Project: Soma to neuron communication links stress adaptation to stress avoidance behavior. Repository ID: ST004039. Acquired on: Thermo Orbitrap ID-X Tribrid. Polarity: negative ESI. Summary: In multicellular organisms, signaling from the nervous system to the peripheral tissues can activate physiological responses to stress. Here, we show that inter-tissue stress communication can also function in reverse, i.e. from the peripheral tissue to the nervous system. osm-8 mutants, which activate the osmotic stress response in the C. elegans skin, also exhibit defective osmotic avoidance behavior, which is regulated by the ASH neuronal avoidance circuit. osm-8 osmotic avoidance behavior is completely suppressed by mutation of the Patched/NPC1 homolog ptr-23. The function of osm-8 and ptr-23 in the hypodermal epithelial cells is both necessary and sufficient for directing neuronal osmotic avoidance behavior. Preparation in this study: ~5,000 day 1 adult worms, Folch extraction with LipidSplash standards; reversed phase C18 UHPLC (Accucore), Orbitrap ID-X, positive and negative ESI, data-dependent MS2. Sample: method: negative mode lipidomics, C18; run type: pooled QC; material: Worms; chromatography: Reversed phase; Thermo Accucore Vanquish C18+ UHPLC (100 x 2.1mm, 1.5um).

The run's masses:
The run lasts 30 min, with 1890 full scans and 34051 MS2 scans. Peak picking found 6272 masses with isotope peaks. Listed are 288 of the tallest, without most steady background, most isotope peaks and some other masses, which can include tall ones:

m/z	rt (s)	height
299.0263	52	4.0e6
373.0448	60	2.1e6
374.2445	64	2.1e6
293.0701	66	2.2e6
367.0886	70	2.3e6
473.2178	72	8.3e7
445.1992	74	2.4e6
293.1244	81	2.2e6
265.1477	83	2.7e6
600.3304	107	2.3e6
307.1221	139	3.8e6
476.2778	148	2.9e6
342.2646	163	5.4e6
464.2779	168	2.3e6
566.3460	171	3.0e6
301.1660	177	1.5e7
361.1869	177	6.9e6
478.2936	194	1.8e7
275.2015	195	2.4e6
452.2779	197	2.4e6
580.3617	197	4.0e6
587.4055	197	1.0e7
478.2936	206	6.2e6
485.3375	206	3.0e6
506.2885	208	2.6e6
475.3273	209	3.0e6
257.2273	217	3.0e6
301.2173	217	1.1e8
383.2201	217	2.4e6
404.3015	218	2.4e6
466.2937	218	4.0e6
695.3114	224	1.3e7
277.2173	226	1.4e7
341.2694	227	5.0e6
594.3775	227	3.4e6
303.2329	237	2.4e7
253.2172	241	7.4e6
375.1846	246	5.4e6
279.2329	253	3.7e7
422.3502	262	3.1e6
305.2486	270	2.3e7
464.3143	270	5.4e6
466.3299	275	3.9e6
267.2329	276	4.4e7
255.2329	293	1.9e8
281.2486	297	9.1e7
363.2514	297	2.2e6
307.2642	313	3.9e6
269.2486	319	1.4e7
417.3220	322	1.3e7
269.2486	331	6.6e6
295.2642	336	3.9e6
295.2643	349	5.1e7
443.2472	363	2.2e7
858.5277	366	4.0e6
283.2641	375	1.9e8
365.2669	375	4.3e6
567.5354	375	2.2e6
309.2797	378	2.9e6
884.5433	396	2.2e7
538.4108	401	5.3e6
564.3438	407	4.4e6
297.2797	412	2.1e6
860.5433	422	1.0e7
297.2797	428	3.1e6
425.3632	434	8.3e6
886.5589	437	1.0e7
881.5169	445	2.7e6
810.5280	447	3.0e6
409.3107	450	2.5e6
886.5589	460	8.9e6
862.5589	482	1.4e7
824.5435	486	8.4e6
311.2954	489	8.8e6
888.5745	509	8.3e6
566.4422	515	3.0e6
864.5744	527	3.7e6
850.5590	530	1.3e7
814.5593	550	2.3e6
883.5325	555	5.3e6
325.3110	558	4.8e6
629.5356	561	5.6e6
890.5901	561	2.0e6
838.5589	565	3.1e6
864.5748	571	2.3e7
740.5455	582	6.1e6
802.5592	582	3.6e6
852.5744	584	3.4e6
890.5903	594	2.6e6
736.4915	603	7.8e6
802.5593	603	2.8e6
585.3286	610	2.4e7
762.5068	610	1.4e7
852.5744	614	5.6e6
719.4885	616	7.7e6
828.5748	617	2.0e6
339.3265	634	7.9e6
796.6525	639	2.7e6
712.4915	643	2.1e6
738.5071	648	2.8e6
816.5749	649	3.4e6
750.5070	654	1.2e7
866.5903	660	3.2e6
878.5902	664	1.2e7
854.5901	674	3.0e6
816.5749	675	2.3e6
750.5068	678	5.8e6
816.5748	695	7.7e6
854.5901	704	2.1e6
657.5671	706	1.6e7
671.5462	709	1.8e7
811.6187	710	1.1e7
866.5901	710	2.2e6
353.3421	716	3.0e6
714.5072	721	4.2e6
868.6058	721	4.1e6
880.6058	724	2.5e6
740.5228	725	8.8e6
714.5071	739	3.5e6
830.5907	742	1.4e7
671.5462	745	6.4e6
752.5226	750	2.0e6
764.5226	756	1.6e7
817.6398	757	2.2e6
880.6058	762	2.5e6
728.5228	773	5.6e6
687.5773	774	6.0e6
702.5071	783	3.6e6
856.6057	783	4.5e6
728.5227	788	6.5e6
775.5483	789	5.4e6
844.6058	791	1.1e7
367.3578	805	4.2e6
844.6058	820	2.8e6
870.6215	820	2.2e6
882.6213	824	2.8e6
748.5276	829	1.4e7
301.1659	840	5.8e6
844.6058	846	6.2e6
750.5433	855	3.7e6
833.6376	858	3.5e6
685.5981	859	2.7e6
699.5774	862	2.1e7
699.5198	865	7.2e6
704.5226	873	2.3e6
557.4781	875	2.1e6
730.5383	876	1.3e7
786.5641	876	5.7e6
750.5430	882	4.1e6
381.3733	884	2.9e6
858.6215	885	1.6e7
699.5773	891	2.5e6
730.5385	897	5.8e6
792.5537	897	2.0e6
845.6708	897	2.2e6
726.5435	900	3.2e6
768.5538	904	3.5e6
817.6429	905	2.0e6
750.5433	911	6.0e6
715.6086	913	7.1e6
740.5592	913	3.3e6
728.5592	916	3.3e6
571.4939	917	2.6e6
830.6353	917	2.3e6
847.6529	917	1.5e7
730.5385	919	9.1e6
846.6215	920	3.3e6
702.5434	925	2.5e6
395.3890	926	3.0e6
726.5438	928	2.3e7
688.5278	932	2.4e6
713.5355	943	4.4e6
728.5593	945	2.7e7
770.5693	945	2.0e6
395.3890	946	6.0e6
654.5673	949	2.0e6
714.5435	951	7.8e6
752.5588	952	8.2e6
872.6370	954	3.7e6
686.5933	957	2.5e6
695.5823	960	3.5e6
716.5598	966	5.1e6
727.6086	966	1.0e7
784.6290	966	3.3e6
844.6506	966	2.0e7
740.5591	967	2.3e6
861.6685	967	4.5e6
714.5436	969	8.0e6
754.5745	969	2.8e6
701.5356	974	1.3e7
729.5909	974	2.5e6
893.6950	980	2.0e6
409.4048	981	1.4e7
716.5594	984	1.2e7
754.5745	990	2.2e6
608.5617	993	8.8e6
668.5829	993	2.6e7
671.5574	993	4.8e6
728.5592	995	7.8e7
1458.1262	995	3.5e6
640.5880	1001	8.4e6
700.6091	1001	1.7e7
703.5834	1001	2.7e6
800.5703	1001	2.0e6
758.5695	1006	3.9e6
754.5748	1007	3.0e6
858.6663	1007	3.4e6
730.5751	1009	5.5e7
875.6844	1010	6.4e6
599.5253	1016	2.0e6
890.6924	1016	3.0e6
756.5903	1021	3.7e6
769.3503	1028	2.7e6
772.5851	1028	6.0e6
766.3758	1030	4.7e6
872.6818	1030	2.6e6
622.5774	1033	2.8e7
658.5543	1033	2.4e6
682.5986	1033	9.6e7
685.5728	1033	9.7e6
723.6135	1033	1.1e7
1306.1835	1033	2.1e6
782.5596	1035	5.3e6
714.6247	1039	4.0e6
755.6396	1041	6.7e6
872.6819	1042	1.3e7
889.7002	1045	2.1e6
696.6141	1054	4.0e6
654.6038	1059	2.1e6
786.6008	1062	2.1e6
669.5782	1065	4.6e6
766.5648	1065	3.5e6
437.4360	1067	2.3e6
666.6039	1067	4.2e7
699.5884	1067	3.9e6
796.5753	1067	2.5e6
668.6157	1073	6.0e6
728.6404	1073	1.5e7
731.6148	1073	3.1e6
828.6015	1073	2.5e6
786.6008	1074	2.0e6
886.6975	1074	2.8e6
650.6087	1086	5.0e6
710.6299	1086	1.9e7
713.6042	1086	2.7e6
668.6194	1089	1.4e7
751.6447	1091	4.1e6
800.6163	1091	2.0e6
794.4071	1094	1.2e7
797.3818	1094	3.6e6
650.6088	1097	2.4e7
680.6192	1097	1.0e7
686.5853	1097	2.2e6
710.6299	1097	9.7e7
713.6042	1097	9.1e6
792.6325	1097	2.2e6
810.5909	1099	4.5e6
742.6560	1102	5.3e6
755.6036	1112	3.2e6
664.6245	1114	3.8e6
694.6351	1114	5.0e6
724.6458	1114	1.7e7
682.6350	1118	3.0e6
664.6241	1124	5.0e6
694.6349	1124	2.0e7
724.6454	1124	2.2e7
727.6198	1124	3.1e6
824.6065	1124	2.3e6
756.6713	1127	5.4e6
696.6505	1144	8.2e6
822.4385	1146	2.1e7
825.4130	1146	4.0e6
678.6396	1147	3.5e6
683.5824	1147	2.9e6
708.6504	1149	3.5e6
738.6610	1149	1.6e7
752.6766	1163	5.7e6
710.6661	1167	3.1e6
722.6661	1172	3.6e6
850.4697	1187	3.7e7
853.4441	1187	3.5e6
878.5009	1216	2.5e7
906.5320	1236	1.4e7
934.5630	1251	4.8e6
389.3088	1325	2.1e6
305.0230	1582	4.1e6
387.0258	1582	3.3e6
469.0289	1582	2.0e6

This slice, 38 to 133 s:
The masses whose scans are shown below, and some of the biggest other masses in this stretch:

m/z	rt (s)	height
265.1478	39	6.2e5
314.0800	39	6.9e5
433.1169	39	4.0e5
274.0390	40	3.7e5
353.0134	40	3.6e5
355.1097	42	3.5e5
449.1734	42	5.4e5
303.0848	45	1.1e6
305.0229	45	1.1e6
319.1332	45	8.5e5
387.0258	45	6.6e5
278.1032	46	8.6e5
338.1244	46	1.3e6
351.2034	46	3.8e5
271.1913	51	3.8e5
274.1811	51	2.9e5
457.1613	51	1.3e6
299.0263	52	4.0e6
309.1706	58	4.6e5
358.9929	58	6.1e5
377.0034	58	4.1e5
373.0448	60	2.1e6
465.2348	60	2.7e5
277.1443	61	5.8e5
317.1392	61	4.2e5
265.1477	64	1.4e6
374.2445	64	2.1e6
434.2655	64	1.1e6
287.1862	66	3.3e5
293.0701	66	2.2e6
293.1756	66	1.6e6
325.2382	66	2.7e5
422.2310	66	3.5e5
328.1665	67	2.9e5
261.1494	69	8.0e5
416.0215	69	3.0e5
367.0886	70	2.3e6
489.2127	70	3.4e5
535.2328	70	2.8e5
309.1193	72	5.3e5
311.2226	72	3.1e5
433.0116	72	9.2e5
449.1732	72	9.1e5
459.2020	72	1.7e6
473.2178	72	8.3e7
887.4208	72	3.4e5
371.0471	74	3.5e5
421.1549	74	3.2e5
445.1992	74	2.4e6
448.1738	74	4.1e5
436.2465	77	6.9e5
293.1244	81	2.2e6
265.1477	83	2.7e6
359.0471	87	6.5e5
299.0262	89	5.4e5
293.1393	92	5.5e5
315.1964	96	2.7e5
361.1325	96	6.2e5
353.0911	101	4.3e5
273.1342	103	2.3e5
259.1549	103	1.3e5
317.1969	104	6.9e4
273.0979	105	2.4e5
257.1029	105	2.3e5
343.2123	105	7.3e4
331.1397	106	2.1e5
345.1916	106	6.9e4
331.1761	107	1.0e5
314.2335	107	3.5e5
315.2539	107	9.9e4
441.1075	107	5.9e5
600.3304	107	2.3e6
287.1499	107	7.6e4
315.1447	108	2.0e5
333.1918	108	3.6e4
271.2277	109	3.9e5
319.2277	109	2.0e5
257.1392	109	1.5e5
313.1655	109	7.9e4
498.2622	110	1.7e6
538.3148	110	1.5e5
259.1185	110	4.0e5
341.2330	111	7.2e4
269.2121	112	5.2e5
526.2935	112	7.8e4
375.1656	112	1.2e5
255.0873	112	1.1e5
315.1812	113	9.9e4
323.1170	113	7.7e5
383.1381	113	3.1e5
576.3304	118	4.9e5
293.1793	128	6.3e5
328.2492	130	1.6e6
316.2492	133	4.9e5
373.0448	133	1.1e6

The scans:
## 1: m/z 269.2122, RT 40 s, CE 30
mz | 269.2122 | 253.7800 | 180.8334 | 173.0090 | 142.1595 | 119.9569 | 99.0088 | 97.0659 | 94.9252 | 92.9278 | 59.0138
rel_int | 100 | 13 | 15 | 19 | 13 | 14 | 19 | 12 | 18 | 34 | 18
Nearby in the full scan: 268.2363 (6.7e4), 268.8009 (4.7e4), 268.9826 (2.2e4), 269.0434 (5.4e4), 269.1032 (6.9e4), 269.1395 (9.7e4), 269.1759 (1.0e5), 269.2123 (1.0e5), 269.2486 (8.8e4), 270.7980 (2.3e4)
Ion formula probably C16H29O3-. This scan alone may not settle the call. The spectrum may be mixed.

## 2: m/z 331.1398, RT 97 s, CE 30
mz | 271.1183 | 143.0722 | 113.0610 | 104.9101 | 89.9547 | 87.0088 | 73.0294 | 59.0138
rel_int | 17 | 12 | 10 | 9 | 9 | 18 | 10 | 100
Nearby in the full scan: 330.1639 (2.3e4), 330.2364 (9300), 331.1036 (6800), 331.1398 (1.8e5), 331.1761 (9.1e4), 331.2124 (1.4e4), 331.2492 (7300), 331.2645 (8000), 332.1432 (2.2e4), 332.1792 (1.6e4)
The ion is C15H23O8-. (p = 0.99).
Peak formulas, by exact mass: 59.0138 = C2H3O2-; 73.0294 = C3H5O2-; 87.0088 = C3H3O3-; 113.0610 = C6H9O2-; 143.0722 = C7H11O3-; 271.1183 = C13H19O6- (loss of C2H4O2)

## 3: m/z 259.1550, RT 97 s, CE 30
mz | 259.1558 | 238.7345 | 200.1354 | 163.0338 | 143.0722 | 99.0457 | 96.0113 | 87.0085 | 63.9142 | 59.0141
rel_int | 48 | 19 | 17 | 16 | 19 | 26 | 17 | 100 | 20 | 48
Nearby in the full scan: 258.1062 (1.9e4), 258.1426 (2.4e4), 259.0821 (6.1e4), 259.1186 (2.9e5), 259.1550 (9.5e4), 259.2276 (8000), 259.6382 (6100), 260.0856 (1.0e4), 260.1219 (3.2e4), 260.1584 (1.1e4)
The ion is C13H23O5-. This scan alone may not settle the call. (p = 0.97) The spectrum may be mixed.
Peak formulas, by exact mass: 59.0141 = C2H3O2-; 87.0085 = C3H3O3-; 99.0457 = C5H7O2-; 143.0722 = C7H11O3-; 259.1558 = precursor

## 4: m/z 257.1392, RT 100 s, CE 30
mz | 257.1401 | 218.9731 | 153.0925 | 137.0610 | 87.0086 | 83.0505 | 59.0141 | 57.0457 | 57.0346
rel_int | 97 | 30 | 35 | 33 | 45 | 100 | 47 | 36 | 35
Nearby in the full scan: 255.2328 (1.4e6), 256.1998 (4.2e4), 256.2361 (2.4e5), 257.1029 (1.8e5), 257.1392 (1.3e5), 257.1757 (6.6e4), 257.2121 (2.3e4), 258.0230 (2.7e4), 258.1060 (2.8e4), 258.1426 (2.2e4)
The ion is C13H21O5-. (p = 0.99).
Peak formulas, by exact mass: 57.0346 = C3H5O-; 59.0141 = C2H3O2-; 83.0505 = C5H7O-; 87.0086 = C3H3O3-; 137.0610 = C8H9O2-; 153.0925 = C9H13O2-; 257.1401 = precursor

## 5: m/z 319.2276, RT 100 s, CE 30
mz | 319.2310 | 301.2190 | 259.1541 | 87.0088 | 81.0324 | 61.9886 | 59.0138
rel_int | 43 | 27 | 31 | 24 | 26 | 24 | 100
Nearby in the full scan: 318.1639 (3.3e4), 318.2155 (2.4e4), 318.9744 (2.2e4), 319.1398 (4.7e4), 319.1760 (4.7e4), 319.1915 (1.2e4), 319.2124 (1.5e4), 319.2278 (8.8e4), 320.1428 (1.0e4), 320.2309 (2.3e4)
The ion is C20H31O3-. (p = 0.99).
Peak formulas, by exact mass: 59.0138 = C2H3O2-; 87.0088 = C3H3O3-; 319.2310 = precursor

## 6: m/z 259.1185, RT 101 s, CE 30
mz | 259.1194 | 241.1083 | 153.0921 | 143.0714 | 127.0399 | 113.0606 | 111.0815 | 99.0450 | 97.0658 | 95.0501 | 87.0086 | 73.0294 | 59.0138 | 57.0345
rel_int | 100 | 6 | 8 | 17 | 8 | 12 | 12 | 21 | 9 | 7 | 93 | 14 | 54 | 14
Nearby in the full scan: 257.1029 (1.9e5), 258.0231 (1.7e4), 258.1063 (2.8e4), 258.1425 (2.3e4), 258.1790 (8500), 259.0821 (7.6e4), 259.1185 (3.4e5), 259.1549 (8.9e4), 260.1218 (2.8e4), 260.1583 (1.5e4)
The ion is C12H19O6-. (p = 1.00).
Peak formulas, by exact mass: 57.0345 = C3H5O-; 59.0138 = C2H3O2-; 73.0294 = C3H5O2-; 87.0086 = C3H3O3-; 95.0501 = C6H7O-; 97.0658 = C6H9O-; 99.0450 = C5H7O2-; 111.0815 = C7H11O-; 113.0606 = C6H9O2-; 127.0399 = C6H7O3-; 143.0714 = C7H11O3-; 153.0921 = C9H13O2-; 241.1083 = C12H17O5- (loss of H2O); 259.1194 = precursor

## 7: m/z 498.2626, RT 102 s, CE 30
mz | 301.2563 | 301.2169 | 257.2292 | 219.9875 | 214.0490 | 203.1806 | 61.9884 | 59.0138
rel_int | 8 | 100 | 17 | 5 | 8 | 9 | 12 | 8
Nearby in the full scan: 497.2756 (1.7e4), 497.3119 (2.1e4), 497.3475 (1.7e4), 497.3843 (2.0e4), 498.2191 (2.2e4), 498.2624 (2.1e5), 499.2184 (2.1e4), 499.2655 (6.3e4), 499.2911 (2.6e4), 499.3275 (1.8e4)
Fragments are those of a lysophosphatidylethanolamine. Mass fits LPE 20:5, C25H42NO7P, as [M-H]-.
Peak formulas, by exact mass: 59.0138 = C2H3O2-; 203.1806 = C15H23-; 214.0490 = C5H13NO6P-; 301.2169 = C20H29O2-

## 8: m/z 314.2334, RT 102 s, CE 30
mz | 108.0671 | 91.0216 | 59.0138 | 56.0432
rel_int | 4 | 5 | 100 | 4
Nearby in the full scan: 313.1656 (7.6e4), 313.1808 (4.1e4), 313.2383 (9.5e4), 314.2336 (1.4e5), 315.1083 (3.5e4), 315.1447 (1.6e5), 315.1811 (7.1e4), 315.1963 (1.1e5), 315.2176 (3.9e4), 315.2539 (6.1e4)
The ion is C17H32NO4-. (p = 0.97).
Peak formulas, by exact mass: 59.0138 = C2H3O2-

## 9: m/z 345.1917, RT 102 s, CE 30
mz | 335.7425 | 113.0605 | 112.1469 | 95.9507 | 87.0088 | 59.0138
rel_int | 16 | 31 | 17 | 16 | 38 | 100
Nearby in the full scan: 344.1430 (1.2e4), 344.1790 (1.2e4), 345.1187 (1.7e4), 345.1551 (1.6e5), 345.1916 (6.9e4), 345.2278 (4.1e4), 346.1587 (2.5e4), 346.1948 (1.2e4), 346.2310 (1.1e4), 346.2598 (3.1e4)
The ion is C17H29O7-. (p = 0.97).
Peak formulas, by exact mass: 59.0138 = C2H3O2-; 87.0088 = C3H3O3-; 113.0605 = C6H9O2-

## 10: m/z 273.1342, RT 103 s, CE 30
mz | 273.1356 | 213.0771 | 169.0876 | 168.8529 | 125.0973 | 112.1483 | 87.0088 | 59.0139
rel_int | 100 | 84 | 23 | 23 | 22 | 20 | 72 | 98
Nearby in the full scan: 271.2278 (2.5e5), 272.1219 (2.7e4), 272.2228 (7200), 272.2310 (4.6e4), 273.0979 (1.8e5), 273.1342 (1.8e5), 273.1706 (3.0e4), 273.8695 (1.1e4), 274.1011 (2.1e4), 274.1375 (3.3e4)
The ion is C13H21O6-. (p = 1.00).
Peak formulas, by exact mass: 59.0139 = C2H3O2-; 87.0088 = C3H3O3-; 125.0973 = C8H13O-; 169.0876 = C9H13O3-; 213.0771 = C10H13O5- (loss of C3H8O); 273.1356 = precursor

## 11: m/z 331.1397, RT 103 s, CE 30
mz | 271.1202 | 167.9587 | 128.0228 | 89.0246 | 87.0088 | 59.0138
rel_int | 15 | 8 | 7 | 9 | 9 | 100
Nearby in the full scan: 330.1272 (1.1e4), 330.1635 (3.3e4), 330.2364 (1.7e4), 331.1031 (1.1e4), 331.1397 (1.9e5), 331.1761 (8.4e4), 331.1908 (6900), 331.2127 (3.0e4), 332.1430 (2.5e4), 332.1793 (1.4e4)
The ion is C15H23O8-. (p = 0.99).
Peak formulas, by exact mass: 59.0138 = C2H3O2-; 87.0088 = C3H3O3-; 89.0246 = C3H5O3-

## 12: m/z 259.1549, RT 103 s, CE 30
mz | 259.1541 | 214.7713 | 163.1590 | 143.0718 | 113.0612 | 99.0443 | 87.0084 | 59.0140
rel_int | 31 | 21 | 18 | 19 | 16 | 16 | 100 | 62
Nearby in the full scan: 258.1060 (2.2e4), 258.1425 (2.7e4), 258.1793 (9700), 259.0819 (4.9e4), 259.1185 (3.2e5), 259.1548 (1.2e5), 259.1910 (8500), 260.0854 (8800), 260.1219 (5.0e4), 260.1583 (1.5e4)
The ion is C13H23O5-. (p = 1.00).
Peak formulas, by exact mass: 59.0140 = C2H3O2-; 87.0084 = C3H3O3-; 99.0443 = C5H7O2-; 113.0612 = C6H9O2-; 143.0718 = C7H11O3-; 259.1541 = precursor

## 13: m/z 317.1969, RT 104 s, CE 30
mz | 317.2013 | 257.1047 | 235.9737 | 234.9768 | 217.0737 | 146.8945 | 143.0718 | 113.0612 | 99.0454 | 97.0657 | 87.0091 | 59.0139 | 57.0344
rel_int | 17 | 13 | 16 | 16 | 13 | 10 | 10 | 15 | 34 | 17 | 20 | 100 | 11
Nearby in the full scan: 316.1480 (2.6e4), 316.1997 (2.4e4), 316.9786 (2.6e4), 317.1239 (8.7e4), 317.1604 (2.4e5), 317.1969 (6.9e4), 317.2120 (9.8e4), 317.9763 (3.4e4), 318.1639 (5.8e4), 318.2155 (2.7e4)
The ion is C16H29O6-. (p = 0.98).
Peak formulas, by exact mass: 57.0344 = C3H5O-; 59.0139 = C2H3O2-; 87.0091 = C3H3O3-; 97.0657 = C6H9O-; 99.0454 = C5H7O2-; 113.0612 = C6H9O2-; 143.0718 = C7H11O3-

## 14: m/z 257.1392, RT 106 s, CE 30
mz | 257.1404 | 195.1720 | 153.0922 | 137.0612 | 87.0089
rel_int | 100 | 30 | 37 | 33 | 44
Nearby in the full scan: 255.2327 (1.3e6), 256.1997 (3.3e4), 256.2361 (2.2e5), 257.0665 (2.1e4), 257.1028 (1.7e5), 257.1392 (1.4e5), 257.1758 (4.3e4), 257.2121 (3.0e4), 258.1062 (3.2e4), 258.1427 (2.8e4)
The ion is C13H21O5-. (p = 0.96).
Peak formulas, by exact mass: 87.0089 = C3H3O3-; 137.0612 = C8H9O2-; 153.0922 = C9H13O2-; 257.1404 = precursor

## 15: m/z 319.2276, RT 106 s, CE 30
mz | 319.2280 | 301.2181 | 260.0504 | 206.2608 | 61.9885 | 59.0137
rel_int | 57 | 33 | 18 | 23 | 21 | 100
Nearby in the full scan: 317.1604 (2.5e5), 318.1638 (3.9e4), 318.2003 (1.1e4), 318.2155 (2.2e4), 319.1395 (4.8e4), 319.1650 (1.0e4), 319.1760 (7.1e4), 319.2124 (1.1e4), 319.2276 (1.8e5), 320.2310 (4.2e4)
The ion is C20H31O3-. (p = 0.99).
Peak formulas, by exact mass: 59.0137 = C2H3O2-; 301.2181 = C20H29O2- (loss of H2O); 319.2280 = precursor

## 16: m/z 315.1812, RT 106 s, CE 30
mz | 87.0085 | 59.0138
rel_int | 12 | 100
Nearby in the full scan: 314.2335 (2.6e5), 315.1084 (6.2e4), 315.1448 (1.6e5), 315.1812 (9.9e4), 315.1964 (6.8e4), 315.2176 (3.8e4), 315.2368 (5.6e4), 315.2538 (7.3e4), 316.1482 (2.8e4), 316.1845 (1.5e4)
The ion is C16H27O6-. (p = 0.99).
Peak formulas, by exact mass: 59.0138 = C2H3O2-; 87.0085 = C3H3O3-

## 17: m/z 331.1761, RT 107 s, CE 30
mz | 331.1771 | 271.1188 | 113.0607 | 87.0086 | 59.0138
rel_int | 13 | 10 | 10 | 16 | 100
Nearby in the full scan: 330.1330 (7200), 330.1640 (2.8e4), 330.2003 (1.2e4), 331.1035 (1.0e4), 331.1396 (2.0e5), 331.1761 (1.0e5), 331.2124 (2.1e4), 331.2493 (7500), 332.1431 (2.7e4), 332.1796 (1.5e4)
The ion is C16H27O7-. (p = 0.98).
Peak formulas, by exact mass: 59.0138 = C2H3O2-; 87.0086 = C3H3O3-; 113.0607 = C6H9O2-; 271.1188 = C13H19O6- (loss of C3H8O); 331.1771 = precursor

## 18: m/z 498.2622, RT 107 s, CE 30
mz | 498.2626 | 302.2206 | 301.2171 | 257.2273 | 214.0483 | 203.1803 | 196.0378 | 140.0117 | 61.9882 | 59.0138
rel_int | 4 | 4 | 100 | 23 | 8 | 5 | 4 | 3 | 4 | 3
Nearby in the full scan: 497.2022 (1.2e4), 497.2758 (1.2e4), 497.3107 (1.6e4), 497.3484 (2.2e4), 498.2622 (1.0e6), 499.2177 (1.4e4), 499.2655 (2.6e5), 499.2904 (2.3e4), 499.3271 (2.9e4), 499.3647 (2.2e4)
Level 3: LPE 20:5 | C25H42NO7P | [M-H]-.
Peak formulas, by exact mass: 203.1803 = C15H23-; 214.0483 = C5H13NO6P-; 257.2273 = C19H29-; 301.2171 = C20H29O2-; 498.2626 = precursor

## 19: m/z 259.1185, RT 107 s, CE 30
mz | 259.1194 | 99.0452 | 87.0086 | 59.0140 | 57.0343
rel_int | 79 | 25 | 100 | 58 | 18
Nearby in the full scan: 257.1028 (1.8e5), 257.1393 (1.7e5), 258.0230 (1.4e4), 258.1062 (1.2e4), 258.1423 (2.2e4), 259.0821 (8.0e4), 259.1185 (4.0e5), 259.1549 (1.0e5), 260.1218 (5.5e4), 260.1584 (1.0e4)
The ion is C12H19O6-. (p = 0.99).
Peak formulas, by exact mass: 57.0343 = C3H5O-; 59.0140 = C2H3O2-; 87.0086 = C3H3O3-; 99.0452 = C5H7O2-; 259.1194 = precursor

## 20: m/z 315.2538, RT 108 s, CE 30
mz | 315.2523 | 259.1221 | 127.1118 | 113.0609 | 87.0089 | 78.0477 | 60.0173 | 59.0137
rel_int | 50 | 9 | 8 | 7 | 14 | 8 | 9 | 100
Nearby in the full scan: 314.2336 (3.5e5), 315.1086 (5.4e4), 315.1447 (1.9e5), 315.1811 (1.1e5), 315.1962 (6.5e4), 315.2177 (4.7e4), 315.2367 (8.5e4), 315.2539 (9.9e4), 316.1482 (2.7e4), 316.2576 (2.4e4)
The ion is C18H35O4-. (p = 0.98).
Peak formulas, by exact mass: 59.0137 = C2H3O2-; 87.0089 = C3H3O3-; 113.0609 = C6H9O2-; 315.2523 = precursor

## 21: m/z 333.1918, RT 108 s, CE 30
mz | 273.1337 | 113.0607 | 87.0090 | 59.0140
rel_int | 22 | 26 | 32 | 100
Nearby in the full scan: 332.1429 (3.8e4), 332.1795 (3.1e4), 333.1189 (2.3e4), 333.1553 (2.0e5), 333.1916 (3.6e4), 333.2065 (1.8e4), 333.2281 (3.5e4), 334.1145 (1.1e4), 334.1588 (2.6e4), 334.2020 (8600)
The ion is C16H29O7-. This ion alone may not settle the call. (p = 0.97).
Peak formulas, by exact mass: 59.0140 = C2H3O2-; 87.0090 = C3H3O3-; 113.0607 = C6H9O2-; 273.1337 = C13H21O6- (loss of C3H8O)

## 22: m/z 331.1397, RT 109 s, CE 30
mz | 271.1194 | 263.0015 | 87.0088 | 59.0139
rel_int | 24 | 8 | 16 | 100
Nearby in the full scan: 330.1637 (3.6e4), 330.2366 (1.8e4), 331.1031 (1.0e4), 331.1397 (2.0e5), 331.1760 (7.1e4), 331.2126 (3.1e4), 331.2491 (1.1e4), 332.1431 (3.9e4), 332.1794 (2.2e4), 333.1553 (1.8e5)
The ion is C15H23O8-. (p = 0.99).
Peak formulas, by exact mass: 59.0139 = C2H3O2-; 87.0088 = C3H3O3-; 271.1194 = C13H19O6- (loss of C2H4O2)

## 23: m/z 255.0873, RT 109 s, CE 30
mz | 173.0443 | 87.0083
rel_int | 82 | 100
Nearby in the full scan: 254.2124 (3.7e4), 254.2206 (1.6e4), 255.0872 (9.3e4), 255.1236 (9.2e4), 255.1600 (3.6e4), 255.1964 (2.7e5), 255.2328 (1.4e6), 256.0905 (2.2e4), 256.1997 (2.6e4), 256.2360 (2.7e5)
The ion is C12H15O6-. (p = 0.97).
Peak formulas, by exact mass: 87.0083 = C3H3O3-

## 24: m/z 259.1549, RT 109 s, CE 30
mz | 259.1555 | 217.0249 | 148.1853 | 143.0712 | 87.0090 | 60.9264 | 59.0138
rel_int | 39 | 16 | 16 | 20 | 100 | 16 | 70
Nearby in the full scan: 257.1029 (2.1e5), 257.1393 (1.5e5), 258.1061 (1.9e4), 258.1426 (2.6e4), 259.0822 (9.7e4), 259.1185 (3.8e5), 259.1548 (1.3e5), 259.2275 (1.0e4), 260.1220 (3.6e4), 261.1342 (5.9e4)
The ion is C13H23O5-. (p = 1.00).
Peak formulas, by exact mass: 59.0138 = C2H3O2-; 87.0090 = C3H3O3-; 143.0712 = C7H11O3-; 259.1555 = precursor

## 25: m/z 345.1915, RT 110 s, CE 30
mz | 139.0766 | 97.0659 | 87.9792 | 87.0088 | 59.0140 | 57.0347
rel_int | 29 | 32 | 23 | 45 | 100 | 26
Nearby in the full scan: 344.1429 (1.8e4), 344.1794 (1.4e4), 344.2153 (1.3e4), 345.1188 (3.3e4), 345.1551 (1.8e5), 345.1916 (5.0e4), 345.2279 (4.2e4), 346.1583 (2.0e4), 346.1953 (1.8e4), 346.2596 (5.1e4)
The ion is C17H29O7-. (p = 0.93).
Peak formulas, by exact mass: 57.0347 = C3H5O-; 59.0140 = C2H3O2-; 87.0088 = C3H3O3-; 97.0659 = C6H9O-; 139.0766 = C8H11O2-

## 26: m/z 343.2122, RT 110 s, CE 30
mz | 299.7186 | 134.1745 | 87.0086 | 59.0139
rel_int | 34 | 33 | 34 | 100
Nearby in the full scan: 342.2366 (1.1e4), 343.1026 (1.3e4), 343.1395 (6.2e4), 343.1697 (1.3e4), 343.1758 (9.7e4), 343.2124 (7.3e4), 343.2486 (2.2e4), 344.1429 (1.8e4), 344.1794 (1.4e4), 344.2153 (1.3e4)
The ion is C18H31O6-. (p = 0.98).
Peak formulas, by exact mass: 59.0139 = C2H3O2-; 87.0086 = C3H3O3-

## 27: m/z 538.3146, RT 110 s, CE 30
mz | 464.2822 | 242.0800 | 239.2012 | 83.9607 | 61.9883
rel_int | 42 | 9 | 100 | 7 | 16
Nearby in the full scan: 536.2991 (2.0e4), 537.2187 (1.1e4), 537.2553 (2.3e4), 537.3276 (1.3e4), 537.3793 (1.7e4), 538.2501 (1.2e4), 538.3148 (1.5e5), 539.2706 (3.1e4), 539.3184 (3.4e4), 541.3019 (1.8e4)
The ion is C25H49NO9P-. (p = 0.94). Class: Glycerophospholipids.
Peak formulas, by exact mass: 239.2012 = C15H27O2-; 242.0800 = C7H17NO6P-

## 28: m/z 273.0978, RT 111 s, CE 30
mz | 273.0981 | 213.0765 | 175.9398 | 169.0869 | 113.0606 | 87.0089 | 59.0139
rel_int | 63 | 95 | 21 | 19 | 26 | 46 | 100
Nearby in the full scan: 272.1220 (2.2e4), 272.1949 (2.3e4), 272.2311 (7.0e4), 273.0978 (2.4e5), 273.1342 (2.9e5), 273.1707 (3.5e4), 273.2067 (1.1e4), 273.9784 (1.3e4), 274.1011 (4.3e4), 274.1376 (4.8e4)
The ion is C12H17O7-. (p = 0.99).
Peak formulas, by exact mass: 59.0139 = C2H3O2-; 87.0089 = C3H3O3-; 113.0606 = C6H9O2-; 169.0869 = C9H13O3-; 213.0765 = C10H13O5- (loss of C2H4O2); 273.0981 = precursor

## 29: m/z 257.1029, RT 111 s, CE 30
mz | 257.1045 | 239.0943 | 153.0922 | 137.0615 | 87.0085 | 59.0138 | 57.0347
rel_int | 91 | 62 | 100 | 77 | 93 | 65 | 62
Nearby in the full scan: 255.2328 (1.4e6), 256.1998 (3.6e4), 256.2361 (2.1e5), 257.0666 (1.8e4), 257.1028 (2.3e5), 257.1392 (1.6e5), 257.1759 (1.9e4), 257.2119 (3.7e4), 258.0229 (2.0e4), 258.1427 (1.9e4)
The ion is C12H17O6-. (p = 0.99).
Peak formulas, by exact mass: 57.0347 = C3H5O-; 59.0138 = C2H3O2-; 87.0085 = C3H3O3-; 137.0615 = C8H9O2-; 153.0922 = C9H13O2-; 257.1045 = precursor

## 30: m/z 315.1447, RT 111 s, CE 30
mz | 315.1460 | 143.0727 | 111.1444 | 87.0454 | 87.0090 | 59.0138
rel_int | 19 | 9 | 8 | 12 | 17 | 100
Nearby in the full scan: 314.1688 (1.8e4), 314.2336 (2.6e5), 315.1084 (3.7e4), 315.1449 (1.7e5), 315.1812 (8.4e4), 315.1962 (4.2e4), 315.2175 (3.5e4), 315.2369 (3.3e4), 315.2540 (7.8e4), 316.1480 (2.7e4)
The ion is C15H23O7-. (p = 0.95).
Peak formulas, by exact mass: 59.0138 = C2H3O2-; 87.0090 = C3H3O3-; 87.0454 = C4H7O2-; 315.1460 = precursor

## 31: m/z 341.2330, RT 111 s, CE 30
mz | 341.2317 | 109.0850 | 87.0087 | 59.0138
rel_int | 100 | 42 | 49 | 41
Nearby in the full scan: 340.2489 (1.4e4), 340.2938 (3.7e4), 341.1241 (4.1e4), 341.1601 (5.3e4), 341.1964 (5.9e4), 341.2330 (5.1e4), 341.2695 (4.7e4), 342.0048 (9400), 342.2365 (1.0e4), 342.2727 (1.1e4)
The ion is C19H33O5-. (p = 0.94).
Peak formulas, by exact mass: 59.0138 = C2H3O2-; 87.0087 = C3H3O3-; 341.2317 = precursor

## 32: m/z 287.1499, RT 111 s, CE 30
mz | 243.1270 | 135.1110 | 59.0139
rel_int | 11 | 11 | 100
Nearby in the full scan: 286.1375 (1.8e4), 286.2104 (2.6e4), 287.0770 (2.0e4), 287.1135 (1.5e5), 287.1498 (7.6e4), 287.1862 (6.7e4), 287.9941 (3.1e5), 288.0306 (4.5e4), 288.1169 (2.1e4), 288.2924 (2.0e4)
The ion is C14H23O6-. (p = 0.92).
Peak formulas, by exact mass: 59.0139 = C2H3O2-

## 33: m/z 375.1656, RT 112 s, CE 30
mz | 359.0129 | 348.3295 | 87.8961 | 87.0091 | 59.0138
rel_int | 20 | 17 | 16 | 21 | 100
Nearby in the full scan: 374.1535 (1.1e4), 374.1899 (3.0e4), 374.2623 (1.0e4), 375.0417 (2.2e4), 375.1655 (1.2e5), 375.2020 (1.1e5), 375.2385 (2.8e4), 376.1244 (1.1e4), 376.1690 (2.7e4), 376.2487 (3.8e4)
The ion is C17H27O9-. (p = 0.91).
Peak formulas, by exact mass: 59.0138 = C2H3O2-; 87.0091 = C3H3O3-

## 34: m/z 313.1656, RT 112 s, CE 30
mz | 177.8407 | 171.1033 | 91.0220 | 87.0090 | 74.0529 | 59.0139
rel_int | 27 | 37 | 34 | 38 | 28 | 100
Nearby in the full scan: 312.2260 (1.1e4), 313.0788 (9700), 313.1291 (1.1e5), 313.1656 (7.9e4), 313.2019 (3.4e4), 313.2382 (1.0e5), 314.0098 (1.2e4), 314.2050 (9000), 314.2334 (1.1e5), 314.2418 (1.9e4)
Ion formula probably C16H25O6-. This scan alone may not settle the call. (p = 0.89) The spectrum may be mixed.
Peak formulas, by exact mass: 59.0139 = C2H3O2-; 87.0090 = C3H3O3-; 171.1033 = C9H15O3-

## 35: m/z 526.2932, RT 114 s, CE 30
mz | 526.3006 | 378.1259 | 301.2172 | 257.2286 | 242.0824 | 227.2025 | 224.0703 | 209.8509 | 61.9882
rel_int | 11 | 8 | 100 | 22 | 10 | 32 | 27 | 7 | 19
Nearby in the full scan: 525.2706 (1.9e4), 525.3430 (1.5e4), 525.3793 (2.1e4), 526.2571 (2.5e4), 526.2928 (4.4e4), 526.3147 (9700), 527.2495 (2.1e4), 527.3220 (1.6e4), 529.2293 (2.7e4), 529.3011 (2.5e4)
The ion is C27H45NO7P-. (p = 0.97). Class: Glycerophospholipids. This scan alone may not settle the call.
Peak formulas, by exact mass: 224.0703 = C7H15NO5P-; 227.2025 = C14H27O2-; 242.0824 = C14H12NO3-; 301.2172 = C20H29O2-

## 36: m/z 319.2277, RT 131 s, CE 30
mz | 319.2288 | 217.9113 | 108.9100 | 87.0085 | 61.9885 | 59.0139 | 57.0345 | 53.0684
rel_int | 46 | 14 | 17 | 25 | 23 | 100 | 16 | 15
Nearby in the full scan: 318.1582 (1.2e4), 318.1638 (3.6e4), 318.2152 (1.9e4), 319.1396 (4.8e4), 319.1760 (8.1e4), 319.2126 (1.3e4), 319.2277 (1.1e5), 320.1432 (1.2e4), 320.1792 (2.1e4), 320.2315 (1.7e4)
The ion is C20H31O3-. (p = 1.00).
Peak formulas, by exact mass: 57.0345 = C3H5O-; 59.0139 = C2H3O2-; 87.0085 = C3H3O3-; 319.2288 = precursor

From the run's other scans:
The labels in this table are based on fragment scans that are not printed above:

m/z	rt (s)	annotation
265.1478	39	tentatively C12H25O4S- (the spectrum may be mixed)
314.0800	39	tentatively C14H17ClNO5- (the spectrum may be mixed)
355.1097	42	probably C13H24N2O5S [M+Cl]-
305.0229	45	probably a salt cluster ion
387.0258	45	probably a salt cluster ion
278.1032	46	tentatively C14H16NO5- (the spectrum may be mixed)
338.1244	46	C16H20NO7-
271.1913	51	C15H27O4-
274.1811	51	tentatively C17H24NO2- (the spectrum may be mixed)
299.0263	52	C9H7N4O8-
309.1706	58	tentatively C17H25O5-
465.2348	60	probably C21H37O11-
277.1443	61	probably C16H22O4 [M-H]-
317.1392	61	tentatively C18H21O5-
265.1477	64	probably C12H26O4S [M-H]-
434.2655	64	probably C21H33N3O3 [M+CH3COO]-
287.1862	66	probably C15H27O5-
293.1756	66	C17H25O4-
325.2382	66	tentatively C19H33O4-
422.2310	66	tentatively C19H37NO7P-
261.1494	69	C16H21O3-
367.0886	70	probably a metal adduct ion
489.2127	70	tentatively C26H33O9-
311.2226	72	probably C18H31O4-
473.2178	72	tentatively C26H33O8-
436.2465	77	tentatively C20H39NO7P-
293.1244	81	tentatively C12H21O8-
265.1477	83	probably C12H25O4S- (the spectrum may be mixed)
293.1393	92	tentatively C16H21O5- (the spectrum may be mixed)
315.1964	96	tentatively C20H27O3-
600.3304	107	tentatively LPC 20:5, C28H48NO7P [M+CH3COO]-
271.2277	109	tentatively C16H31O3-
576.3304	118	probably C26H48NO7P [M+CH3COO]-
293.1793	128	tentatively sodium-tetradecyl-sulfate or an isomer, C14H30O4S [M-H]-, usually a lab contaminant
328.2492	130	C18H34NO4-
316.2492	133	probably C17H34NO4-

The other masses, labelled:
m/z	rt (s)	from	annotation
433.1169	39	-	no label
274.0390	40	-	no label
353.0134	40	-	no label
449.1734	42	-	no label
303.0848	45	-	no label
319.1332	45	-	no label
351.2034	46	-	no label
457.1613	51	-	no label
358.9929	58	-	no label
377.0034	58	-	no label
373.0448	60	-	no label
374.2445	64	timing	probably [M-H]- of the molecule that gives 434.2655 (C21H33N3O3)
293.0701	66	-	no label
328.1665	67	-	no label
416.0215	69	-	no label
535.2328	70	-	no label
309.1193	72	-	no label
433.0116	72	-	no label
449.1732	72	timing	probably [M+Cl]- of the molecule that gives 473.2178 (tentatively C24H30O6)
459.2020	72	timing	probably [M+HCOO]- of the molecule that gives 473.2178 (tentatively C24H30O6)
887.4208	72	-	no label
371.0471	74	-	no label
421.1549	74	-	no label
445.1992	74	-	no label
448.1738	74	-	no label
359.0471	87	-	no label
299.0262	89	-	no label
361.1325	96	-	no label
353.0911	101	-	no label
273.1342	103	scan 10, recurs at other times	C13H21O6- (perhaps background, or a peak's tail)
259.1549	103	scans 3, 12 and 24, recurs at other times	probably C13H23O5- (the spectrum may be mixed) (perhaps background, or a peak's tail)
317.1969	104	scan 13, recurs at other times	C16H29O6- (perhaps background, or a peak's tail)
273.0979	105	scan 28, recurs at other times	C12H17O7- (perhaps background, or a peak's tail)
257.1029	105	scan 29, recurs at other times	C12H17O6- (perhaps background, or a peak's tail)
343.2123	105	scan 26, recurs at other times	C18H31O6- (perhaps background, or a peak's tail)
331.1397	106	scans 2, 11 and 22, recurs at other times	C15H23O8- (perhaps background, or a peak's tail)
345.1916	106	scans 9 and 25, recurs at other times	C17H29O7- (perhaps background, or a peak's tail)
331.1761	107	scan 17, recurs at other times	C16H27O7- (perhaps background, or a peak's tail)
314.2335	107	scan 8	C17H32NO4-
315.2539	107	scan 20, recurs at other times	C18H35O4- (perhaps background, or a peak's tail)
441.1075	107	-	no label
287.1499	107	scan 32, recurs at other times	C14H23O6- (perhaps background, or a peak's tail)
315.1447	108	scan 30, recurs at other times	C15H23O7- (perhaps background, or a peak's tail)
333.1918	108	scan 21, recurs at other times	probably C16H29O7- (perhaps background, or a peak's tail)
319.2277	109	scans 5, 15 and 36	C20H31O3-
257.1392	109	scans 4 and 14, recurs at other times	C13H21O5- (perhaps background, or a peak's tail)
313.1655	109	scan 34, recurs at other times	tentatively C16H25O6- (the spectrum may be mixed) (perhaps background, or a peak's tail)
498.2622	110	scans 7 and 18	LPE 20:5, C25H42NO7P [M-H]-
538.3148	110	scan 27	C25H49NO9P-
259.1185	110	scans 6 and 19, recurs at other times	C12H19O6- (perhaps background, or a peak's tail)
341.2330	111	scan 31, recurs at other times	C19H33O5- (perhaps background, or a peak's tail)
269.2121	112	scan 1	tentatively C16H29O3- (the spectrum may be mixed)
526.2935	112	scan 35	probably C27H45NO7P-
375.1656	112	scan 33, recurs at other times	C17H27O9- (perhaps background, or a peak's tail)
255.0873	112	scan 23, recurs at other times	C12H15O6- (perhaps background, or a peak's tail)
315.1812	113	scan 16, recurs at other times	C16H27O6- (perhaps background, or a peak's tail)
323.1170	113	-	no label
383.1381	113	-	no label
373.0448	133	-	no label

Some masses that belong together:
- At 64 s, 2 masses probably come from one molecule, C21H33N3O3: 434.2655 [M+CH3COO]- and 374.2445 [M-H]-.
- At 72 s, 3 masses probably come from one molecule, C24H30O6: 473.2178 [M+CH3COO]-, 459.2020 [M+HCOO]- and 449.1732 [M+Cl]-.